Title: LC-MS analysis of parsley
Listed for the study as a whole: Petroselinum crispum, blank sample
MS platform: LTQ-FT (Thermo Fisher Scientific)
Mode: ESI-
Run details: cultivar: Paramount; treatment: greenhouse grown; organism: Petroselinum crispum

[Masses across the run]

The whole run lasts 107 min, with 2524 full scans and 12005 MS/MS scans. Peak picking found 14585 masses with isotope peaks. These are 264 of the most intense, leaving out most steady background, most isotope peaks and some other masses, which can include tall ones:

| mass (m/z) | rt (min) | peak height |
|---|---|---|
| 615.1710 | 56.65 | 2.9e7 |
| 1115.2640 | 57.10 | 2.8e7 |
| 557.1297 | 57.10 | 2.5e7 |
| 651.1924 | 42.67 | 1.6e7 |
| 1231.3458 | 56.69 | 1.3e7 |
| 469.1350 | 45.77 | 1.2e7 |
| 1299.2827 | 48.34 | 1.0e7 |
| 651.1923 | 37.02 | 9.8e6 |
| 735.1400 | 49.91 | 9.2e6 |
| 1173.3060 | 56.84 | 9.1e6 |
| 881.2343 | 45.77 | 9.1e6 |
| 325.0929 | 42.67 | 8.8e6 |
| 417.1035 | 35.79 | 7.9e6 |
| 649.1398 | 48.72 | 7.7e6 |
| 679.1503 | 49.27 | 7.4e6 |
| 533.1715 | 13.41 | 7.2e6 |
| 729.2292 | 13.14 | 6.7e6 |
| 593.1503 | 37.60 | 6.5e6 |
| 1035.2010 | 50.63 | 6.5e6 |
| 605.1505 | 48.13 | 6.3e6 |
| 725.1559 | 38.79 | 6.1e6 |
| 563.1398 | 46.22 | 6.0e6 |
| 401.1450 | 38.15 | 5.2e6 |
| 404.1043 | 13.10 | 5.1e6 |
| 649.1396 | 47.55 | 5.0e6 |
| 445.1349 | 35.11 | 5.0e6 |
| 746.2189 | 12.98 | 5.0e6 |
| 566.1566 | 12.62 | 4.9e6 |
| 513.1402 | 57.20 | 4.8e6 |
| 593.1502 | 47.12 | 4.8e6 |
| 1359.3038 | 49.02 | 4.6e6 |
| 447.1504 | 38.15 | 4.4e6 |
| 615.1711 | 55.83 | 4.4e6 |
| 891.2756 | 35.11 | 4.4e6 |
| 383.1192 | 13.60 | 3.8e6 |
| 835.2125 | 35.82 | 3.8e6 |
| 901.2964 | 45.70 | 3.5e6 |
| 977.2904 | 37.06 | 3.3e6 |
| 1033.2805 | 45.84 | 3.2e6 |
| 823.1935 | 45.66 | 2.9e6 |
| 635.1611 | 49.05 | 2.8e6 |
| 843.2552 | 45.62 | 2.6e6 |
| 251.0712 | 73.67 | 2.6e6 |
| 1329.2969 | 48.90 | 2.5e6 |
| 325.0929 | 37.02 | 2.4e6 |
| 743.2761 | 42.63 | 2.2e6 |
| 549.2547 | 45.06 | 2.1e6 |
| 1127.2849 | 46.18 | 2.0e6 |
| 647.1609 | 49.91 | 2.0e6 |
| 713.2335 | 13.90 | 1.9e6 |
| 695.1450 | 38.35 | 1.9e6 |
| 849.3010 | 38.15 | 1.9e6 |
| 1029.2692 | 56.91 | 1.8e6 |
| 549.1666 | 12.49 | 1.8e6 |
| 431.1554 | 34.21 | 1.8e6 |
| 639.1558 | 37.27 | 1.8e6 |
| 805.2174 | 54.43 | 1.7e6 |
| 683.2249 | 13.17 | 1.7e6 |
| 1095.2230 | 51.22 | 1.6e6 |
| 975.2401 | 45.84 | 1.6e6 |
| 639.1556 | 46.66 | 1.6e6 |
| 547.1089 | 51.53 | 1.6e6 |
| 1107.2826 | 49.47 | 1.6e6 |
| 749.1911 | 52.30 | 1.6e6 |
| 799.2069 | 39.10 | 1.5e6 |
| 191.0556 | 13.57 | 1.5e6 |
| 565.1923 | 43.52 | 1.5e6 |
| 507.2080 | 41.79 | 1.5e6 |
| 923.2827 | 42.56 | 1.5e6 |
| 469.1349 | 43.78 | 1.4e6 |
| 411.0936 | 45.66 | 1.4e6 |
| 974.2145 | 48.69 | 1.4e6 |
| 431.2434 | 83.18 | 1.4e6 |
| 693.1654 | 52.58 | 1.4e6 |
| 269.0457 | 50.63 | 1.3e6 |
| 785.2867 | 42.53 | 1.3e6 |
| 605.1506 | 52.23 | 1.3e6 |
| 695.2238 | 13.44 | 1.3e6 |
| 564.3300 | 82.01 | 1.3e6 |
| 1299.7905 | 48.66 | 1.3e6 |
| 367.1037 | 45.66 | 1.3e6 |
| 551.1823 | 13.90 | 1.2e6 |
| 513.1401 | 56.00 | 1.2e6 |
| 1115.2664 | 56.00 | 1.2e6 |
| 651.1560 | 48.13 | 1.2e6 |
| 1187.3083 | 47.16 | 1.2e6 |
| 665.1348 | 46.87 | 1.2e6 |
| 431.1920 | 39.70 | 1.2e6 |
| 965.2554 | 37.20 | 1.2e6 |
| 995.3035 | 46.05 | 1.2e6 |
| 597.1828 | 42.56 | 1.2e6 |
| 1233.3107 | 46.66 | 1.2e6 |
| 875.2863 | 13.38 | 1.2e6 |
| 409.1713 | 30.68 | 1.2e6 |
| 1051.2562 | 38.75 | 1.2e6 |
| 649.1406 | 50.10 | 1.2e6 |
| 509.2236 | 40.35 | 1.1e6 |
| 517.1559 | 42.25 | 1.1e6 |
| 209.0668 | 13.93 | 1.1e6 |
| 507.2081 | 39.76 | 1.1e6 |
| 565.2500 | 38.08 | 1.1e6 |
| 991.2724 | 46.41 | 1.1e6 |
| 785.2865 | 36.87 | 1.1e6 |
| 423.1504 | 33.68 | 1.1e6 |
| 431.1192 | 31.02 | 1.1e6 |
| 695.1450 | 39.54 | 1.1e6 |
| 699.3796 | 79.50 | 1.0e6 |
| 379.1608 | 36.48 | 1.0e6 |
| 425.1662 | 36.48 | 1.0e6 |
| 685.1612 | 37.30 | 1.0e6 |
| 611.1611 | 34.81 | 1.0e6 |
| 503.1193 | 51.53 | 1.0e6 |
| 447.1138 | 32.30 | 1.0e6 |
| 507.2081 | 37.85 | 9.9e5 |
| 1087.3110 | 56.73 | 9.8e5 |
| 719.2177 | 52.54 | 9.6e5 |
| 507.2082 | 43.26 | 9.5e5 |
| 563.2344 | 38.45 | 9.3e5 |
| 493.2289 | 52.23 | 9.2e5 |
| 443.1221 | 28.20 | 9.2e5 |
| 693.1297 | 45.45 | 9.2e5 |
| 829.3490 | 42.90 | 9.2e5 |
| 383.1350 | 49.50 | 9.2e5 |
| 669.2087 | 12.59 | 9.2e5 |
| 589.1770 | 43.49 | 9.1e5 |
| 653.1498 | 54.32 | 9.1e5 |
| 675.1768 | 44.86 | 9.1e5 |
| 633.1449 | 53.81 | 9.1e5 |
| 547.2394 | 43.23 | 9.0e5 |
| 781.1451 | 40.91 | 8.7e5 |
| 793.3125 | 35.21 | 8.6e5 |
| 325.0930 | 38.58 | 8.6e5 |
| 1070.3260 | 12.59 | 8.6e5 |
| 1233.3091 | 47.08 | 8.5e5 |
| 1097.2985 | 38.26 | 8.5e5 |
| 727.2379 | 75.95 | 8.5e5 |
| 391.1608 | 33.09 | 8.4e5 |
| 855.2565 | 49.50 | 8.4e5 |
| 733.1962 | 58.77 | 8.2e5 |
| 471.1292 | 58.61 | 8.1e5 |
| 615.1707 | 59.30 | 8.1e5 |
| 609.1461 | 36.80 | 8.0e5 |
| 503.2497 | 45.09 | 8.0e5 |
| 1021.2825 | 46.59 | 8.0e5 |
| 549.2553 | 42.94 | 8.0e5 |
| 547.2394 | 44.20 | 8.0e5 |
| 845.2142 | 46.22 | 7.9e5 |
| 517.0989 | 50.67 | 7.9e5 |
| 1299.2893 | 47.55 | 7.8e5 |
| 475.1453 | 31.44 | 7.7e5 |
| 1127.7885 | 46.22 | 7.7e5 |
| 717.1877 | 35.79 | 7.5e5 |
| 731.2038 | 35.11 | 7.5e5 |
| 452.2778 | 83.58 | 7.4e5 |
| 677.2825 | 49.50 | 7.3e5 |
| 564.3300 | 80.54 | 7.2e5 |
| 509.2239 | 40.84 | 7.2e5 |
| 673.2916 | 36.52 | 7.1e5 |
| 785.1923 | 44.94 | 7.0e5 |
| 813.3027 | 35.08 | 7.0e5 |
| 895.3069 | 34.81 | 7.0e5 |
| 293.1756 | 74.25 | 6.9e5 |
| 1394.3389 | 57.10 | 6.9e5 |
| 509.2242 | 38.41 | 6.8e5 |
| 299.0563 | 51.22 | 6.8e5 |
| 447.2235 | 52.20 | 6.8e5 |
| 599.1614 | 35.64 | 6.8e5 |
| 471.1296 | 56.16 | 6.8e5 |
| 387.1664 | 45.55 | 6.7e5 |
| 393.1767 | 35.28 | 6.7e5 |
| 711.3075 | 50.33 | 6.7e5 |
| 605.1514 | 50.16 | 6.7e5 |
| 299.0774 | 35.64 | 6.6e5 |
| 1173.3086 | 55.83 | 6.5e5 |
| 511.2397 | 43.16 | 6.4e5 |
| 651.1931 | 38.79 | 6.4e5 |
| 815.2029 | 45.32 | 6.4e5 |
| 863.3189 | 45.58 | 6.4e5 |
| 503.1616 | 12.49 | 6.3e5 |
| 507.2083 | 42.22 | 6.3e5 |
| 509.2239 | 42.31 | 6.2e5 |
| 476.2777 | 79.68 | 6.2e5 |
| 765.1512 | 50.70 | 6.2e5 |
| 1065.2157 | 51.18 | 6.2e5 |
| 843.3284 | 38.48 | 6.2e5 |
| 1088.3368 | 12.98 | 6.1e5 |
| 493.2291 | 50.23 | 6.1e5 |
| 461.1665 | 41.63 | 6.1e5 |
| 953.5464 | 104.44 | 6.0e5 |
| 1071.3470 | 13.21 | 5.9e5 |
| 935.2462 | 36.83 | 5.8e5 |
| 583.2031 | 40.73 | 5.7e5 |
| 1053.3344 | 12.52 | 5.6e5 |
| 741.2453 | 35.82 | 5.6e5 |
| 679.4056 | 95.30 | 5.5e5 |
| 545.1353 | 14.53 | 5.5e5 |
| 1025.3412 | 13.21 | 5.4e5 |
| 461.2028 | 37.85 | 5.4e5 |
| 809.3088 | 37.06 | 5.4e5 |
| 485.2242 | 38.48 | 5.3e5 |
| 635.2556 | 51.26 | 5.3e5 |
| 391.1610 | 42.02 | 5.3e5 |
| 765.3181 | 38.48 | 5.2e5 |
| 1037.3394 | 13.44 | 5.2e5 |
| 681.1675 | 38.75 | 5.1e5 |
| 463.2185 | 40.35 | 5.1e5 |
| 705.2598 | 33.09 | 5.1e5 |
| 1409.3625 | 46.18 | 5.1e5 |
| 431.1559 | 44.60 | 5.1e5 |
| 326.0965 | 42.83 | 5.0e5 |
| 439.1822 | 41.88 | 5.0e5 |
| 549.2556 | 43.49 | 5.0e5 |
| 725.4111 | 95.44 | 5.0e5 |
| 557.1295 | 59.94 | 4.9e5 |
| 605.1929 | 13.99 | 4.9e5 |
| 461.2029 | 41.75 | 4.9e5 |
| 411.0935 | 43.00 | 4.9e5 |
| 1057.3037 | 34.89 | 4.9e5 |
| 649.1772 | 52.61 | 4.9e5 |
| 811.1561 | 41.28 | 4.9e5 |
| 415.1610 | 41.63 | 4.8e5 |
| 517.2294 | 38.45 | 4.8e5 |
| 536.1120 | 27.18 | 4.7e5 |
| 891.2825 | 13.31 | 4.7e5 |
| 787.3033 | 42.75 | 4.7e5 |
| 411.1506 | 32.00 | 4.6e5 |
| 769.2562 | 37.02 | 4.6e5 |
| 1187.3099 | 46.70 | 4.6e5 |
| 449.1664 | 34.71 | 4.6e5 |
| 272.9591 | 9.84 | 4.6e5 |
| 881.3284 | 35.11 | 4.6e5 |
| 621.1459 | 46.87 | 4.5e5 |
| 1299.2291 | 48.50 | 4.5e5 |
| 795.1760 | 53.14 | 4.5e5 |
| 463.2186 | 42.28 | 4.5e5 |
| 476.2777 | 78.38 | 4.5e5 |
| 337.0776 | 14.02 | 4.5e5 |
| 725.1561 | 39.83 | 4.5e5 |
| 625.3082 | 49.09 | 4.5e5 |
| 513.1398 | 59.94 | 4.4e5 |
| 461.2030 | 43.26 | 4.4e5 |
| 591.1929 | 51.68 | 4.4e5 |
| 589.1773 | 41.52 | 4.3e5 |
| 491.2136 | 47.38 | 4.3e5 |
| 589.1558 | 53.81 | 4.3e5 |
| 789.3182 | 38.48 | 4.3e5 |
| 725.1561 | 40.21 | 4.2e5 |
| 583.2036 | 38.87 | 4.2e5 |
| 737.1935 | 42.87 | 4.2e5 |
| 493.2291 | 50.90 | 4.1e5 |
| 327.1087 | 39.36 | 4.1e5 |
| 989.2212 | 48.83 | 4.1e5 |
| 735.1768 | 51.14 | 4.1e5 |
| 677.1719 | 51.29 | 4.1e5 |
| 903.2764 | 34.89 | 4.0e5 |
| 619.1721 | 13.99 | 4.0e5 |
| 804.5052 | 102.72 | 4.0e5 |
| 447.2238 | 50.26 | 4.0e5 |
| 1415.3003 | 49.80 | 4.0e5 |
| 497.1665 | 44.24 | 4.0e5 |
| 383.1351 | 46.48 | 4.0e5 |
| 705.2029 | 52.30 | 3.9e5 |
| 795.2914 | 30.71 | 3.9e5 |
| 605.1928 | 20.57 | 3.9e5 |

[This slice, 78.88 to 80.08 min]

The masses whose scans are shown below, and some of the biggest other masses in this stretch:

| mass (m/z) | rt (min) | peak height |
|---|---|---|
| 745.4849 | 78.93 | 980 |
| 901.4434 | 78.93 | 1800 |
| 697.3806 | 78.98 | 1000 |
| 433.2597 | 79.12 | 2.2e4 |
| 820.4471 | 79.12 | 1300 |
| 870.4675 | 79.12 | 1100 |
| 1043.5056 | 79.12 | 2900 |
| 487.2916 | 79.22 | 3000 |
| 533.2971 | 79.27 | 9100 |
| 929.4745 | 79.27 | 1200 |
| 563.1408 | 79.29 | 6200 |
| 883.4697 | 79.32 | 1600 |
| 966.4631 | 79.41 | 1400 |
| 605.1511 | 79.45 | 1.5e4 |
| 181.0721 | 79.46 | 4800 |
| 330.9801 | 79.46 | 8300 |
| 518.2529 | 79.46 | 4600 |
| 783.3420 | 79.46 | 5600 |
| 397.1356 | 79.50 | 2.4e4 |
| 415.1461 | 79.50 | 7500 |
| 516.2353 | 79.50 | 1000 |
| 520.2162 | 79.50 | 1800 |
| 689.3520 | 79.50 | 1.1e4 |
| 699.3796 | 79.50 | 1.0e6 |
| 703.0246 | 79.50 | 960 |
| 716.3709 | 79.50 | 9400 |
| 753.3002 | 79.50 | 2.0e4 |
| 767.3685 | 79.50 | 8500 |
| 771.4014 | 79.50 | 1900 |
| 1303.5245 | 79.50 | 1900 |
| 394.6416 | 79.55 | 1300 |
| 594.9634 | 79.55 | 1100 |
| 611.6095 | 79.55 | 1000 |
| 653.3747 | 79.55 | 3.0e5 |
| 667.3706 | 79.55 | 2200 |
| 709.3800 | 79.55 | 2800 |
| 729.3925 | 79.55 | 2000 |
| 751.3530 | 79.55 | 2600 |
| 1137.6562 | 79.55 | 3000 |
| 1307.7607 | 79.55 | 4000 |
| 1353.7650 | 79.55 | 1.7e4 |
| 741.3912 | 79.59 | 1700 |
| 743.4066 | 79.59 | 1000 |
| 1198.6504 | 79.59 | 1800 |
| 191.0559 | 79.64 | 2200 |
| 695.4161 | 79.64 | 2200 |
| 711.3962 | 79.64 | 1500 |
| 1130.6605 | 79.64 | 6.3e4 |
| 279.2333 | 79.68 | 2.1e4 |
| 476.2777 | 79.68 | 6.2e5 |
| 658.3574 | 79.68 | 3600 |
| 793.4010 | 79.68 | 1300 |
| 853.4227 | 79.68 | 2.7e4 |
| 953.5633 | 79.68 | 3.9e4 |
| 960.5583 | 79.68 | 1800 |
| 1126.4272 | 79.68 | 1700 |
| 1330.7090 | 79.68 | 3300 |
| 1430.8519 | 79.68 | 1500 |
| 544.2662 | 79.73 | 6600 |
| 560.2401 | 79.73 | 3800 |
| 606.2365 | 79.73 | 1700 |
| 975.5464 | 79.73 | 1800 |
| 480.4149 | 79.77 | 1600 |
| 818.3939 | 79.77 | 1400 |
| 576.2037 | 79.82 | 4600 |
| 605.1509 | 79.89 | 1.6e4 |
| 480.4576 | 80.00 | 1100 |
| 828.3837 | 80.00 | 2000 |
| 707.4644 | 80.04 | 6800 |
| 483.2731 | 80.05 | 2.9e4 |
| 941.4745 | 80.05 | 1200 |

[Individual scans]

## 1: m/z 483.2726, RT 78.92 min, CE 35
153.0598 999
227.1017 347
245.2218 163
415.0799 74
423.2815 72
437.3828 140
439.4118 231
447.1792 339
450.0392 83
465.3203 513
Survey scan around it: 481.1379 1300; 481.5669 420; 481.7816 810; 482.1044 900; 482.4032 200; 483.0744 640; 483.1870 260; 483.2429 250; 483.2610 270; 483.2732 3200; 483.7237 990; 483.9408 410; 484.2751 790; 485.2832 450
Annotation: Best ion formula, uncertain: C22H44O9P-. A better scan would help confirm this. Much of the strong signal is not assigned to this ion.

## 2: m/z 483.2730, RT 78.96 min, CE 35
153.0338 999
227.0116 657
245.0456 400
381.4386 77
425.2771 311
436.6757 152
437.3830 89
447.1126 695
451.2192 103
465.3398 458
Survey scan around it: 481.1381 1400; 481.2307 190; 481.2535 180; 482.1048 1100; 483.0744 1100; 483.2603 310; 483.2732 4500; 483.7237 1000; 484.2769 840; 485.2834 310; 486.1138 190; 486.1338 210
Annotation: Best ion formula, uncertain: C22H44O9P-. A better scan would help confirm this.

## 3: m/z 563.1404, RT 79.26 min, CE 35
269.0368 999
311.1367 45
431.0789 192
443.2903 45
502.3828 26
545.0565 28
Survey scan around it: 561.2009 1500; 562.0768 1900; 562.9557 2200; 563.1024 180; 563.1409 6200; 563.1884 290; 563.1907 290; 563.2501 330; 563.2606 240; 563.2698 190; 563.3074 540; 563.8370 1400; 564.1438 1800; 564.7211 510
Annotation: Best ion formula, uncertain: C26H27O14-. A better scan would help confirm this. Much of the strong signal is not assigned to this ion.

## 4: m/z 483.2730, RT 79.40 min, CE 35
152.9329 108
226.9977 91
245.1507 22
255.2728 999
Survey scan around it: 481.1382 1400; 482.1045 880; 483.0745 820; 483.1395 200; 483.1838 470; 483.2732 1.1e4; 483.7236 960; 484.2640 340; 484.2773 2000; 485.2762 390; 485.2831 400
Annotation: Best ion formula, uncertain: C22H44O9P-. Much of the strong signal is not assigned to this ion.

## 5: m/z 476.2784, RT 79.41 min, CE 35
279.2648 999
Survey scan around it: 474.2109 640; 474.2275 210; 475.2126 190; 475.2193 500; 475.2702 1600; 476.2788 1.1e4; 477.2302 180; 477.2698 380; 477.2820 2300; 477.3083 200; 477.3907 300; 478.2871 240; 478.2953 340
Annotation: Composition C23H43NO7P-; not identified further. A better scan would help confirm this.

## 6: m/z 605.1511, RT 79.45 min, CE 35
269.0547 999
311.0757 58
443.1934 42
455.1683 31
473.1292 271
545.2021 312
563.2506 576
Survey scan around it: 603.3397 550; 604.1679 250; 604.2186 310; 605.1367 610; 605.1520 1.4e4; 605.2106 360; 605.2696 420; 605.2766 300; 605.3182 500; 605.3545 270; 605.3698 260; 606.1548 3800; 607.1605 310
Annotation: Best ion formula, uncertain: C28H29O15-. A better scan would help confirm this. Much of the strong signal is not assigned to this ion.

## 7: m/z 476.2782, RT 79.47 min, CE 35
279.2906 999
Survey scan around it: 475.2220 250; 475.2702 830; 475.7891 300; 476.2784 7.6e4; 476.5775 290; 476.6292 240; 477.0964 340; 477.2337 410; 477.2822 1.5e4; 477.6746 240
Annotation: Best ion formula, uncertain: C23H43NO7P-. A better scan would help confirm this.

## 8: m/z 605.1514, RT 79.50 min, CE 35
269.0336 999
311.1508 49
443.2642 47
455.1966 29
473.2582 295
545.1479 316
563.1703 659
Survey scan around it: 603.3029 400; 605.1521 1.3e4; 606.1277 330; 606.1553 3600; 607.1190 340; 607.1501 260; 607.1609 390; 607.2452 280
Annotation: Best ion formula, uncertain: C28H29O15-. A better scan would help confirm this. Much of the strong signal is not assigned to this ion.

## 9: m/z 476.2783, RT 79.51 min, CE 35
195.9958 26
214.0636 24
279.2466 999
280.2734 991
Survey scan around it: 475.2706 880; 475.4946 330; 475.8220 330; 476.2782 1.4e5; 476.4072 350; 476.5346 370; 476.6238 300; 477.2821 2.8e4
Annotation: Best ion formula, uncertain: C23H43NO7P-.

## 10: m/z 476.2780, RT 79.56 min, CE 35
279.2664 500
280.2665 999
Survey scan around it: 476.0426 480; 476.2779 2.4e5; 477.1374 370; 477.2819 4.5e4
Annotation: Best ion formula, uncertain: C23H43NO7P-. A better scan would help confirm this.

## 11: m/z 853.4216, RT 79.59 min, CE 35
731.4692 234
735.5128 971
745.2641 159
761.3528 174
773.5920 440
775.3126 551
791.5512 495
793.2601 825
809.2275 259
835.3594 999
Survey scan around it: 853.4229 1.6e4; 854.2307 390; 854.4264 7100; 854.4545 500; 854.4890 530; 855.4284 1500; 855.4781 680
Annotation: Best ion formula, uncertain: C43H65O17-. Much of the strong signal is not assigned to this ion.

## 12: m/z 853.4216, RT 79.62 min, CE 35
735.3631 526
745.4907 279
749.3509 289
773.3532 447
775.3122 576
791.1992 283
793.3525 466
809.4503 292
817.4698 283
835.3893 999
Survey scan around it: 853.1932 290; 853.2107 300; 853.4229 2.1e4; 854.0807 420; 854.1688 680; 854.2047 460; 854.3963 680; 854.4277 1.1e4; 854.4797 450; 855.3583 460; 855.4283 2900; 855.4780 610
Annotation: Best ion formula, uncertain: C43H65O17-. A better scan would help confirm this. Much of the strong signal is not assigned to this ion.

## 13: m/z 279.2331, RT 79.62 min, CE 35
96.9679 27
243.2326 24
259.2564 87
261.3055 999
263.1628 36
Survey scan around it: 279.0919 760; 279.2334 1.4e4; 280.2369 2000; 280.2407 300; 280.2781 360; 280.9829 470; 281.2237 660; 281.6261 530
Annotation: Best ion formula, uncertain: C18H31O2-. Much of the strong signal is not assigned to this ion.

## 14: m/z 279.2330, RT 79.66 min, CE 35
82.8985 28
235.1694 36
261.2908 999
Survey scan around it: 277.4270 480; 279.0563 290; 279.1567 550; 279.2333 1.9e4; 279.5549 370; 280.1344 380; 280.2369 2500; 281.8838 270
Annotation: Best ion formula, uncertain: C18H31O2-. Much of the strong signal is not assigned to this ion.

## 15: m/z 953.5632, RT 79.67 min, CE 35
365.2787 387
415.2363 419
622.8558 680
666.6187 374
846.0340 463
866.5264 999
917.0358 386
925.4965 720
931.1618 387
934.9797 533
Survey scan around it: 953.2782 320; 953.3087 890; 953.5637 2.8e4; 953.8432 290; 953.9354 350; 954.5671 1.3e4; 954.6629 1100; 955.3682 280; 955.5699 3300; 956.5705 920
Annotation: Best ion formula, uncertain: C46H87N2O14P2-. This ion alone may not settle the call. Much of the strong signal is not assigned to this ion.

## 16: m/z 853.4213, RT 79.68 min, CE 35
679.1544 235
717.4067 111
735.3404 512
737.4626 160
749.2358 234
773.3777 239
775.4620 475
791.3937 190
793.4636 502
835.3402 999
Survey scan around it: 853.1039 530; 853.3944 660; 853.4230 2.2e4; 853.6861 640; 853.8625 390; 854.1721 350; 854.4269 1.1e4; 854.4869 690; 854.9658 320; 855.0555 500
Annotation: Best ion formula, uncertain: C43H65O17-. Much of the strong signal is not assigned to this ion.

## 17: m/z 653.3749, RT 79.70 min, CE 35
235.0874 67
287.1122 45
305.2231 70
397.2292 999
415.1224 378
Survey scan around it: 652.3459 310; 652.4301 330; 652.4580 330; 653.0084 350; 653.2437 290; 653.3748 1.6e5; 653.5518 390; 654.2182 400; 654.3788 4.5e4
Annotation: Tentative formulas, best first: C25H58N4O13P-, score 0.31.

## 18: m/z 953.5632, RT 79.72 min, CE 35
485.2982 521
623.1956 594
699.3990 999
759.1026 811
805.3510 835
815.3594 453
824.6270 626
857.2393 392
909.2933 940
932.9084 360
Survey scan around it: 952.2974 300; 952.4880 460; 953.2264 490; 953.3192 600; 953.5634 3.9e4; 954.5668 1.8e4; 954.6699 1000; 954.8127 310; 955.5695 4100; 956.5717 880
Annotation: Best ion formula, uncertain: C46H87N2O14P2-. This ion alone may not settle the call. Much of the strong signal is not assigned to this ion.

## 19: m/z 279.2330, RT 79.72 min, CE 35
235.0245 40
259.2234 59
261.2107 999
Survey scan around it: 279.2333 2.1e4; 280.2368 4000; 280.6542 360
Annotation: Best ion formula, uncertain: C18H31O2-. A better scan would help confirm this. Much of the strong signal is not assigned to this ion.

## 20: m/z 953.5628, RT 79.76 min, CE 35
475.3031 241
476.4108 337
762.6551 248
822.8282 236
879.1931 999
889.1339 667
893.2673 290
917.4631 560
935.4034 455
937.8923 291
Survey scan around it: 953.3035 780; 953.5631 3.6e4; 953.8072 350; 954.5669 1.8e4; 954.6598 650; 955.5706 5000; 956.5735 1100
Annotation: Best ion formula, uncertain: C46H87N2O14P2-. This ion alone may not settle the call. Much of the strong signal is not assigned to this ion.

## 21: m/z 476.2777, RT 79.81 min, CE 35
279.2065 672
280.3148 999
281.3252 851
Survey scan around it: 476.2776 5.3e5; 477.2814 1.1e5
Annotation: Best ion formula, uncertain: C23H43NO7P-. A better scan would help confirm this.

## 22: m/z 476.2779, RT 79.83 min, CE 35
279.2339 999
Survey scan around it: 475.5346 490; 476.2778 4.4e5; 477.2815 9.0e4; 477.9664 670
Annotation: A weak lead: LPE 18:2, C23H44NO7P, [M-H]-. A better scan would help confirm this.
Fragment ions:
279.2339 C18H31O2- loss of C5H12NO5P

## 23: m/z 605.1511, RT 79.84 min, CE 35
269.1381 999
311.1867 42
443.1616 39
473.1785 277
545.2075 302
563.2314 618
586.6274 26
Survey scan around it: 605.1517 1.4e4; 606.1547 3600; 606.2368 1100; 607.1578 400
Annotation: Best ion formula, uncertain: C28H29O15-. A better scan would help confirm this.

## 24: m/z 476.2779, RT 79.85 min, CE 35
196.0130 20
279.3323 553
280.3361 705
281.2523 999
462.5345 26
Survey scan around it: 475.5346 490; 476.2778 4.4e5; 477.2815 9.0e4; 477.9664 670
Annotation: Best ion formula, uncertain: C23H43NO7P-. A better scan would help confirm this. Much of the strong signal is not assigned to this ion.

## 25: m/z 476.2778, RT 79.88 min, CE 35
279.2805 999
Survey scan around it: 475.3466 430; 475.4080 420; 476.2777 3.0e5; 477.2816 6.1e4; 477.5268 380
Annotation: Best ion formula, uncertain: C23H43NO7P-. A better scan would help confirm this.

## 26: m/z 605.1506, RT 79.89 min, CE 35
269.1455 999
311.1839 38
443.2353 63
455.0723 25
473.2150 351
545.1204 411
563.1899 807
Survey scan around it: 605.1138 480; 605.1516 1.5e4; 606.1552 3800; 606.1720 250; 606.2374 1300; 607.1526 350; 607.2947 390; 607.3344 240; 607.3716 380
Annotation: Composition C28H29O15-; not identified further. A better scan would help confirm this. Much of the strong signal is not assigned to this ion.

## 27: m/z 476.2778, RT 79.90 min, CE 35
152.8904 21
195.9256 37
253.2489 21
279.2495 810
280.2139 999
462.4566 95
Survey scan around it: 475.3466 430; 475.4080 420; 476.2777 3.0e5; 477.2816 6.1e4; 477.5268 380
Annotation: Best ion formula, uncertain: C23H43NO7P-. A better scan would help confirm this.

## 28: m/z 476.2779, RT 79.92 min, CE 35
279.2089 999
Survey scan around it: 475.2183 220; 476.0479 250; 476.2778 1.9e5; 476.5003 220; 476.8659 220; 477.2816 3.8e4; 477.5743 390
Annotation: A weak lead: LPE 18:2, C23H44NO7P, [M-H]-.
Fragment ions:
279.2089 C14H32O3P- loss of C9H11NO4

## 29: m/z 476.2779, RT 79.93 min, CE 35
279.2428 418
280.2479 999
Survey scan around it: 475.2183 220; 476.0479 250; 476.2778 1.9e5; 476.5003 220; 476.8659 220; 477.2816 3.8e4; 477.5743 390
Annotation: Best ion formula, uncertain: C23H43NO7P-. A better scan would help confirm this.

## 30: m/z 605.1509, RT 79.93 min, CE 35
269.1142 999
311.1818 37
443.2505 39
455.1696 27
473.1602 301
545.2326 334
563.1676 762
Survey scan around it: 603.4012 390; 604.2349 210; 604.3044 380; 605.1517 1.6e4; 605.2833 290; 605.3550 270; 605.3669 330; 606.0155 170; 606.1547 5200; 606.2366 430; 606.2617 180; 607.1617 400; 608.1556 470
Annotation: Composition C28H29O15-; not identified further. A better scan would help confirm this. Much of the strong signal is not assigned to this ion.

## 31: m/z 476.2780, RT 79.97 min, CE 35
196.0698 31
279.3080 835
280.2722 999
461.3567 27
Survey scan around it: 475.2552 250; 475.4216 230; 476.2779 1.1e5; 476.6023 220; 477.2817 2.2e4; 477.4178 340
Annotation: Best ion formula, uncertain: C23H43NO7P-. A better scan would help confirm this.

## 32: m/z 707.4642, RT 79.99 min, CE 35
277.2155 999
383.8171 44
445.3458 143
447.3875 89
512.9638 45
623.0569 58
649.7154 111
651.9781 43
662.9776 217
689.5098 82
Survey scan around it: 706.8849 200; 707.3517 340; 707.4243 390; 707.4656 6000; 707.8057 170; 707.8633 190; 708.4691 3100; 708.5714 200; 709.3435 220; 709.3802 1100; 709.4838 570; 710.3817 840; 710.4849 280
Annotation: Best ion formula, uncertain: C40H68O8P-.

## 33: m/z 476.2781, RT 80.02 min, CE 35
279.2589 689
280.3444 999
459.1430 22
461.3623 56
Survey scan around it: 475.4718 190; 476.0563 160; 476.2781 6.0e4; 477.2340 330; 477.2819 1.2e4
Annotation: Best ion formula, uncertain: C23H43NO7P-. Much of the strong signal is not assigned to this ion.

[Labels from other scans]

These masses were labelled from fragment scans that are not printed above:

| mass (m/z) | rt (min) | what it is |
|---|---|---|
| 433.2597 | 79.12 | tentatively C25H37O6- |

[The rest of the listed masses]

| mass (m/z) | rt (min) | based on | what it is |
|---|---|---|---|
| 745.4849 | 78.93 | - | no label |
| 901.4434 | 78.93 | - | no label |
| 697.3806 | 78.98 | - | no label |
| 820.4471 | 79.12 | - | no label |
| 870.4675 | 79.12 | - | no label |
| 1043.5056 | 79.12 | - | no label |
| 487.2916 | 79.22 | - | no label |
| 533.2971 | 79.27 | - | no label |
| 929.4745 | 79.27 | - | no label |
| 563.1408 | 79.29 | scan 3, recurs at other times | tentatively C26H27O14- (the spectrum may be mixed) (perhaps background, or a peak's tail) |
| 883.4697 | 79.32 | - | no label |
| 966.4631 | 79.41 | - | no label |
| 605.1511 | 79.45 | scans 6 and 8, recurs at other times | tentatively C28H29O15- (the spectrum may be mixed) (perhaps background, or a peak's tail) |
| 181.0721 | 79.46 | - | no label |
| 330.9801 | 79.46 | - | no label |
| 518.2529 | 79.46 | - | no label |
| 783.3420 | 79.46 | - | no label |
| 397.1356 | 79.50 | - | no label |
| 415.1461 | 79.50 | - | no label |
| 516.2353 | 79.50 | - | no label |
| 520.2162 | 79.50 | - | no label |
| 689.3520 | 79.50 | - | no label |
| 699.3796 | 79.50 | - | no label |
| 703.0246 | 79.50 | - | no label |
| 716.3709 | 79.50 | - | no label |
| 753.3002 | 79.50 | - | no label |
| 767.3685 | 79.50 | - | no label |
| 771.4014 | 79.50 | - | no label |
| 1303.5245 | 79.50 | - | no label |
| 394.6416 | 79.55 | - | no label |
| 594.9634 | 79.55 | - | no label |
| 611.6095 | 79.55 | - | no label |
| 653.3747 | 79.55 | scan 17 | no label |
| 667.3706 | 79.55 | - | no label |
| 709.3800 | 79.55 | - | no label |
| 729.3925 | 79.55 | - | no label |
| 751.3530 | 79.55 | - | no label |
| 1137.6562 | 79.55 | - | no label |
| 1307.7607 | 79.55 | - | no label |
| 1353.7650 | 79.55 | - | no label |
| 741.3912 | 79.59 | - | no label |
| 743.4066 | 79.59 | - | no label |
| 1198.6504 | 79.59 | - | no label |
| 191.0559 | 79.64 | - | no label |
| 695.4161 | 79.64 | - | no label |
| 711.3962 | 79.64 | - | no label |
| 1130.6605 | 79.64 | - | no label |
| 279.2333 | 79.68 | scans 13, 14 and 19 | tentatively C18H31O2- (the spectrum may be mixed) |
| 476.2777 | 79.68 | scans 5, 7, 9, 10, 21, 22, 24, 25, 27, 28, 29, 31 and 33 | tentatively LPE 18:2, C23H44NO7P [M-H]- |
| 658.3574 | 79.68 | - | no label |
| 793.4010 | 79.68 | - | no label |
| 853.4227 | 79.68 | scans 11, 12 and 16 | tentatively C43H65O17- (the spectrum may be mixed) |
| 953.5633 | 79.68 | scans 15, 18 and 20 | tentatively C46H87N2O14P2- (the spectrum may be mixed) |
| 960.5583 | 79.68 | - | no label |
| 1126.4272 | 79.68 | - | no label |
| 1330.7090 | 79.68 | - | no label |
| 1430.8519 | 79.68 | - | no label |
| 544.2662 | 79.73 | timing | probably [M-H+HCOONa]- of the molecule that gives 476.2777 (tentatively LPE 18:2) |
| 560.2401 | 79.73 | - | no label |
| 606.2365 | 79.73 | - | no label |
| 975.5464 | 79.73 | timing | probably [2M+Na-2H]- of the molecule that gives 476.2777 (tentatively LPE 18:2) |
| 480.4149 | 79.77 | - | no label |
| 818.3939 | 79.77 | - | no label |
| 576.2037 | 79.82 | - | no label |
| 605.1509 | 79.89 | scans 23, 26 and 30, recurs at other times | tentatively C28H29O15- (perhaps background, or a peak's tail) |
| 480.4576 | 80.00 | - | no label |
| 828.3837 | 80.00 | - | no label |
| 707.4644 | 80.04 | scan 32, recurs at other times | tentatively C40H68O8P- (perhaps background, or a peak's tail) |
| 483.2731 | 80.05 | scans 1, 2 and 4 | tentatively C22H44O9P- (the spectrum may be mixed) |
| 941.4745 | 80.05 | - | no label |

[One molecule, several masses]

- At 79.68 min, 3 masses probably come from one molecule, tentatively LPE 18:2 (C23H44NO7P): 476.2777 [M-H]-, 544.2662 [M-H+HCOONa]- and 975.5464 [2M+Na-2H]-.